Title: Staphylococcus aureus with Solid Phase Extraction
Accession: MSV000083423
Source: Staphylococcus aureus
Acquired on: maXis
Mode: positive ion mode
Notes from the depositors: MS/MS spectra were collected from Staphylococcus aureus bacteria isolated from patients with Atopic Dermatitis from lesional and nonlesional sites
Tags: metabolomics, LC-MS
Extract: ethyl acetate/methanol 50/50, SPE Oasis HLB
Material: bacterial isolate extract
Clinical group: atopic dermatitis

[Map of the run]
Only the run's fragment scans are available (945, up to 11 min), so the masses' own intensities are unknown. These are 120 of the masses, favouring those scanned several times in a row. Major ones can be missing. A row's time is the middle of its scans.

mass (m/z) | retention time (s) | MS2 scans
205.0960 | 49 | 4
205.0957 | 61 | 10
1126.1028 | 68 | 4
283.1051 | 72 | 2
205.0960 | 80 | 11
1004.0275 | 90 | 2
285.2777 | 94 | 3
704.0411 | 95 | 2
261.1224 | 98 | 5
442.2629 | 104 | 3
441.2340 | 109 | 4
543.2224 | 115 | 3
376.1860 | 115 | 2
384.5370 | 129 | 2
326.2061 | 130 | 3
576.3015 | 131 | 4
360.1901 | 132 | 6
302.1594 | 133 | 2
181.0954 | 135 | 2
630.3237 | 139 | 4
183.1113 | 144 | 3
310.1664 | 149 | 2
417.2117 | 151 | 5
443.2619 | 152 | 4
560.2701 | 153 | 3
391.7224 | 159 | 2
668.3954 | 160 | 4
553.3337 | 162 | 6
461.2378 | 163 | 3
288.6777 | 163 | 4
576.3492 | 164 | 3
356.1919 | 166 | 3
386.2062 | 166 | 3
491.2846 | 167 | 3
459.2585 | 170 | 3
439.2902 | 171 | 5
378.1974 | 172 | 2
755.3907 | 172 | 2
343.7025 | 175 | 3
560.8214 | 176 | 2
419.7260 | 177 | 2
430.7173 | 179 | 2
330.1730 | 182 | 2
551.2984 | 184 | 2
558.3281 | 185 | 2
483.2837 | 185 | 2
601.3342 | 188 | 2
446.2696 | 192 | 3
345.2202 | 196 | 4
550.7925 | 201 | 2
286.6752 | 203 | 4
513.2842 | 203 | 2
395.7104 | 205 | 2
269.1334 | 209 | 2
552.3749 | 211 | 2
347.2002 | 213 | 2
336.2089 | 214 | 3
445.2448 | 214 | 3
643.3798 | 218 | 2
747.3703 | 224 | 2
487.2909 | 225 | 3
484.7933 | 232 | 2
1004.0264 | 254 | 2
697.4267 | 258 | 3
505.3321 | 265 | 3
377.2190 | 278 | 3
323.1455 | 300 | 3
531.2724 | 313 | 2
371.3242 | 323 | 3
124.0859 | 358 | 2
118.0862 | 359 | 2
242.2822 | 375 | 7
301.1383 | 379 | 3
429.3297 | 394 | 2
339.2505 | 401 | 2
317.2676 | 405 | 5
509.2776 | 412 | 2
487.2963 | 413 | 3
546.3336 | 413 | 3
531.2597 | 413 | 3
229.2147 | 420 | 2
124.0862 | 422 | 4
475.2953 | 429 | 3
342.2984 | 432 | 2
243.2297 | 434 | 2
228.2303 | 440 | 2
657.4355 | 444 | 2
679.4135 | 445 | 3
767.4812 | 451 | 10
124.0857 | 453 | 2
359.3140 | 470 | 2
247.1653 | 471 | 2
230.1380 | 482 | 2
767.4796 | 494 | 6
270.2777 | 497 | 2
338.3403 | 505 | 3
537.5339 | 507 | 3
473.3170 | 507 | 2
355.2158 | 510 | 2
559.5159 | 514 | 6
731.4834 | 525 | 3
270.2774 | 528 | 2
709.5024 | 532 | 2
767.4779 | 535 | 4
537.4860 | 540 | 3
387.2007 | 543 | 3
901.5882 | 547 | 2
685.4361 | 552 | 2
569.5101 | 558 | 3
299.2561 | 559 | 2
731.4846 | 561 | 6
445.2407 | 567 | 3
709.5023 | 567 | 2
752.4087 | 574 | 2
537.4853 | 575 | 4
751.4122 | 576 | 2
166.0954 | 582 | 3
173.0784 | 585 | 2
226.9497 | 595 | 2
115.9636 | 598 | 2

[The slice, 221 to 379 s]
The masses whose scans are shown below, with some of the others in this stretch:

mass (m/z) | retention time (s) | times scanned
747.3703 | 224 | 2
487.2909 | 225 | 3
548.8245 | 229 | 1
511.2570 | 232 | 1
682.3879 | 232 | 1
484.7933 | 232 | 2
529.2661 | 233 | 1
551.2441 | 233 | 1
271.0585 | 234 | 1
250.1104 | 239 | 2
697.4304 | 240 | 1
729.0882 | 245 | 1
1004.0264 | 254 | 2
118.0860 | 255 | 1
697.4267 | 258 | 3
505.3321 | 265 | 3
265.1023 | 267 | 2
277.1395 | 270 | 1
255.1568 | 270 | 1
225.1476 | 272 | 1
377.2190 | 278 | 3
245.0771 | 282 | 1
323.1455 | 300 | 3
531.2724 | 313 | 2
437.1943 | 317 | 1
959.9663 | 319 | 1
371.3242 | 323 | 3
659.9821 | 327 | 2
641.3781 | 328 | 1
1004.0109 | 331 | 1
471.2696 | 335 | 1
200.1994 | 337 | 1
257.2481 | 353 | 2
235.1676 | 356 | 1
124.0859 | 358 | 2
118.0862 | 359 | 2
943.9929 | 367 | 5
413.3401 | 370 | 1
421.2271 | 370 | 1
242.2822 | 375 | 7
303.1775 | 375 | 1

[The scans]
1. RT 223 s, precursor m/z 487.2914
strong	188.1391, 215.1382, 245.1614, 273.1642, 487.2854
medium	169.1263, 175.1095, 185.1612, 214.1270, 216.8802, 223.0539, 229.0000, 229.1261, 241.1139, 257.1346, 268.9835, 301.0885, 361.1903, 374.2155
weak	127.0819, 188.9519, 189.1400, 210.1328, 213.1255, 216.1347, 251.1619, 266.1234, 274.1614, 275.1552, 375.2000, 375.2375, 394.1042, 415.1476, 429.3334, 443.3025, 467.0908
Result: Ion formula probably C26H39N4O5+. A better scan would help confirm this.
Assigned peaks:
- 487.2854: C26H39N4O5+ precursor
- 443.3025: C25H39N4O3+
- 375.2000: C19H27N4O4+
- 361.1903: C23H25N2O2+
- 274.1614: C13H24NO5+
- 257.1346: C13H21O5+
- 229.1261: C9H17N4O3+
- 216.1347: C9H18N3O3+
- 215.1382: C10H19N2O3+
- 213.1255: C15H17O+
- 210.1328: C8H20NO5+
- 188.1391: C8H18N3O2+

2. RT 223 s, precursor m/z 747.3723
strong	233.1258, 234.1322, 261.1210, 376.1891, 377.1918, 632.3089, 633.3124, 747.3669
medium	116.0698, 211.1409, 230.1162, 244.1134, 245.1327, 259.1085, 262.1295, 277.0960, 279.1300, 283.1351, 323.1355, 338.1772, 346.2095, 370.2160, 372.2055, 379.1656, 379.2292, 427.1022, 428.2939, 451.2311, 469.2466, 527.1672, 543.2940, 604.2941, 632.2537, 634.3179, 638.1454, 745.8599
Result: C39H51N6O9+; most likely C39H50N6O9 as [M+H]+. No structure assigned. A better scan would help confirm this.
Candidates for C39H50N6O9 [M+H]+, with the chance of each:
- 0.14 CC(C)CC(NC(=O)C(Cc1ccccc1)NC(=O)C1CCC(=O)N1)C(=O)N1CCCC1C(=O)NC(Cc1ccc(O)cc1)C(=O)N1CCCC1C(=O)O (in silico)
- 0.86 not listed
Assigned peaks:
- 747.3669: C39H51N6O9+ precursor
- 632.3089: C34H42N5O7+
- 632.2537: C34H38N3O9+
- 527.1672: C31H27O8+
- 230.1162: C14H16NO2+
- 116.0698: C5H10NO2+

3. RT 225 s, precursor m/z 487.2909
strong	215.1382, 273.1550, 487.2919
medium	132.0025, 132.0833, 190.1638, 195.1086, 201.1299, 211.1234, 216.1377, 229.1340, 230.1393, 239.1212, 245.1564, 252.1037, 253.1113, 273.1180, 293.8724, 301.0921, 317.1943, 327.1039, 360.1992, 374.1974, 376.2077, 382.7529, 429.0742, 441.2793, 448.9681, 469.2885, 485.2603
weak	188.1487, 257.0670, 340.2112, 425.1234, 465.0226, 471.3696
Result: Ion formula probably C26H39N4O5+. A better scan would help confirm this.
Assigned peaks:
- 487.2919: C26H39N4O5+ precursor
- 441.2793: C25H37N4O3+
- 376.2077: C21H30NO5+
- 340.2112: C18H30NO5+
- 317.1943: C17H25N4O2+
- 301.0921: C14H13N4O4+
- 273.1550: C11H21N4O4+
- 273.1180: C10H17N4O5+
- 252.1037: C16H14NO2+
- 229.1340: C14H17N2O+
- 216.1377: C14H18NO+
- 215.1382: C10H19N2O3+
- 211.1234: C14H15N2+
- 195.1086: C5H15N4O4+

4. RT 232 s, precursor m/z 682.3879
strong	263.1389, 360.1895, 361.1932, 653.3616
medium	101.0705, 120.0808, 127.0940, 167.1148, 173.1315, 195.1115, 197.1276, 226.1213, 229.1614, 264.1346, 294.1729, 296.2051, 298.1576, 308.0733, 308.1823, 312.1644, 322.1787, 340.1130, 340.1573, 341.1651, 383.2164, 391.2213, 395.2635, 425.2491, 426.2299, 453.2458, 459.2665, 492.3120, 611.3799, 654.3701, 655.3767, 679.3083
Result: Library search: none. No confident formula. Low-mass fragments fit 120.0808 C8H10N+, 101.0705 C4H9N2O+.

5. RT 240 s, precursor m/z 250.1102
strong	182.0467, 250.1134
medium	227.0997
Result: Ion formula C11H16N5S+; adduct and structure open. A better scan would help confirm this.

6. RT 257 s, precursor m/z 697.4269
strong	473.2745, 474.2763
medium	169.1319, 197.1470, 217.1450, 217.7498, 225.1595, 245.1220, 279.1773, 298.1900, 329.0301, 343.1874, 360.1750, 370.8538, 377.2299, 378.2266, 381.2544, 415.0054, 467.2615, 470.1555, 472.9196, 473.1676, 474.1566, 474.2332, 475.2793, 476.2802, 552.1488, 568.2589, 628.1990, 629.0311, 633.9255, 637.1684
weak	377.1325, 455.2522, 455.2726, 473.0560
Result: C37H57N6O7+; most likely C37H56N6O7 as [M+H]+. No structure assigned. A better scan would help confirm this.
Assigned peaks:
- 474.2332: C23H32N5O6+
- 298.1900: C18H24N3O+
- 225.1595: C12H21N2O2+
- 169.1319: C9H17N2O+

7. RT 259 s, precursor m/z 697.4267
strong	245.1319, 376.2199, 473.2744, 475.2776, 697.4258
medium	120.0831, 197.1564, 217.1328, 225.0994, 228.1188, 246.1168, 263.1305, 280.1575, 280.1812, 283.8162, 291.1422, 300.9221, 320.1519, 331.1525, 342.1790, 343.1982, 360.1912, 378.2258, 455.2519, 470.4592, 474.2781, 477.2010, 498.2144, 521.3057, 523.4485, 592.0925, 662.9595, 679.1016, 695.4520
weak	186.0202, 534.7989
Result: C37H57N6O7+; most likely C37H56N6O7 as [M+H]+. No structure assigned. Likely class: Polypeptides. A better scan would help confirm this.
Assigned peaks:
- 697.4258: C37H57N6O7+ precursor
- 280.1812: C18H22N3+
- 263.1305: C16H15N4+
- 246.1168: C8H16N5O4+
- 228.1188: C6H18N3O6+
- 217.1328: C13H17N2O+

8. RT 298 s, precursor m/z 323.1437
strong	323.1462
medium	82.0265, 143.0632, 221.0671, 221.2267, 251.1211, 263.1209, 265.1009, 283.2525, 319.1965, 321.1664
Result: Ion formula probably C15H24NaO6+. A better scan would help confirm this.

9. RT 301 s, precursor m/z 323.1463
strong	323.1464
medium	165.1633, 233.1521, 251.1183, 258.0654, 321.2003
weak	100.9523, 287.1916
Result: Ion formula probably C15H24NaO6+. A better scan would help confirm this.

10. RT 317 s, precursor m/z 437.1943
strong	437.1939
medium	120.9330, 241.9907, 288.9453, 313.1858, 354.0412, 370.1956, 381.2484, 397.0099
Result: Ion formula probably C24H30NaO6+. This ion alone may not settle the call.

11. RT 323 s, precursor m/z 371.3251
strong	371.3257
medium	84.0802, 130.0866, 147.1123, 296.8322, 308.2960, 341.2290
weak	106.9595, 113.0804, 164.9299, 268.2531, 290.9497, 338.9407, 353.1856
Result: Ion formula probably C21H43N2O3+.

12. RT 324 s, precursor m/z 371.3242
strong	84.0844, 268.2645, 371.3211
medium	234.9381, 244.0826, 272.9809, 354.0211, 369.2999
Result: Ion formula probably C21H43N2O3+. A better scan would help confirm this.

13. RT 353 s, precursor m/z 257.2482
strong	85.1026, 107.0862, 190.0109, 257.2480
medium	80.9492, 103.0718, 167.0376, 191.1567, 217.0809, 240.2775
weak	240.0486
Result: Ion formula probably C16H33O2+. A better scan would help confirm this.

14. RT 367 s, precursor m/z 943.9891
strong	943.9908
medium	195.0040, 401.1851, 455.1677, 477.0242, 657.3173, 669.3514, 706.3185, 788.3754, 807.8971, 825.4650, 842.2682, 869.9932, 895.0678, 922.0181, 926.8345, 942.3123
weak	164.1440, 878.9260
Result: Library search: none. No confident formula. Precursor loses C2H2O3 to 869.9932. Low-mass fragments fit 164.1440 C11H18N+.

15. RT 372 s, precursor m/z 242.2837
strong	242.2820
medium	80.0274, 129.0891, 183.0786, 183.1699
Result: Ion formula probably C16H36N+.

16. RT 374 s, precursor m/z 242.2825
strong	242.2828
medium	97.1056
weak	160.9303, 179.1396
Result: Ion formula probably C16H36N+.

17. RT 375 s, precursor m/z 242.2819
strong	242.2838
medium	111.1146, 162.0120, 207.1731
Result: Ion formula probably C16H36N+.

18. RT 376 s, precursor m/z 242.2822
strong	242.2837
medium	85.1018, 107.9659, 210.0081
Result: Ion formula probably C16H36N+.

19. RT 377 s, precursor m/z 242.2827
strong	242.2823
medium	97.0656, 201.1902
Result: Ion formula probably C16H36N+. A better scan would help confirm this.

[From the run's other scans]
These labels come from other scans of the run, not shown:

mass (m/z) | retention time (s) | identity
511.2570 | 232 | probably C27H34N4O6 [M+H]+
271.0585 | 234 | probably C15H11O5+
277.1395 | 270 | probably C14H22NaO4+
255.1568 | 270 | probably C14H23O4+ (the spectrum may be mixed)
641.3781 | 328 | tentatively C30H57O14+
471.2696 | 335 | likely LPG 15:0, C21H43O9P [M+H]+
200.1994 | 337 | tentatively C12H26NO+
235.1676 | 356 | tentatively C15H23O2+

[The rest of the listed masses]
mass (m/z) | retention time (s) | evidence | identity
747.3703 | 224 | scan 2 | probably C39H50N6O9 [M+H]+
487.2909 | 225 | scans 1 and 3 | tentatively C26H39N4O5+
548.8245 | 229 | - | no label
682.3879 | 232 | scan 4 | no label
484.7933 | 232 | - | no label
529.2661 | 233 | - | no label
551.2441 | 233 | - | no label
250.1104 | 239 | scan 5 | probably C11H16N5S+
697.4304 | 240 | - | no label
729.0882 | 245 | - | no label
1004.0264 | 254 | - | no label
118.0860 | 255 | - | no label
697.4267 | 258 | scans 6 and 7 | probably C37H56N6O7 [M+H]+
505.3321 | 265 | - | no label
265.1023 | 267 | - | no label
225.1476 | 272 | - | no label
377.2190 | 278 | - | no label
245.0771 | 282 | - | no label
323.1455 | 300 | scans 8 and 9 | tentatively C15H24NaO6+
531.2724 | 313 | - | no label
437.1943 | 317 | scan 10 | tentatively C24H30NaO6+
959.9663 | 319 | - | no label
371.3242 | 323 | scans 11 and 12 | tentatively C21H43N2O3+
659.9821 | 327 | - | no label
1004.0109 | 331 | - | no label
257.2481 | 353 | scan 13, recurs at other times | tentatively C16H33O2+ (perhaps background, or a peak's tail)
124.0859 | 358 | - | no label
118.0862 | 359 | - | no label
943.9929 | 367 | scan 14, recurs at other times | no label (perhaps background, or a peak's tail)
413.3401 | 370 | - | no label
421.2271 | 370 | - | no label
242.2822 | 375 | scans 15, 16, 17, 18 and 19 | tentatively C16H36N+
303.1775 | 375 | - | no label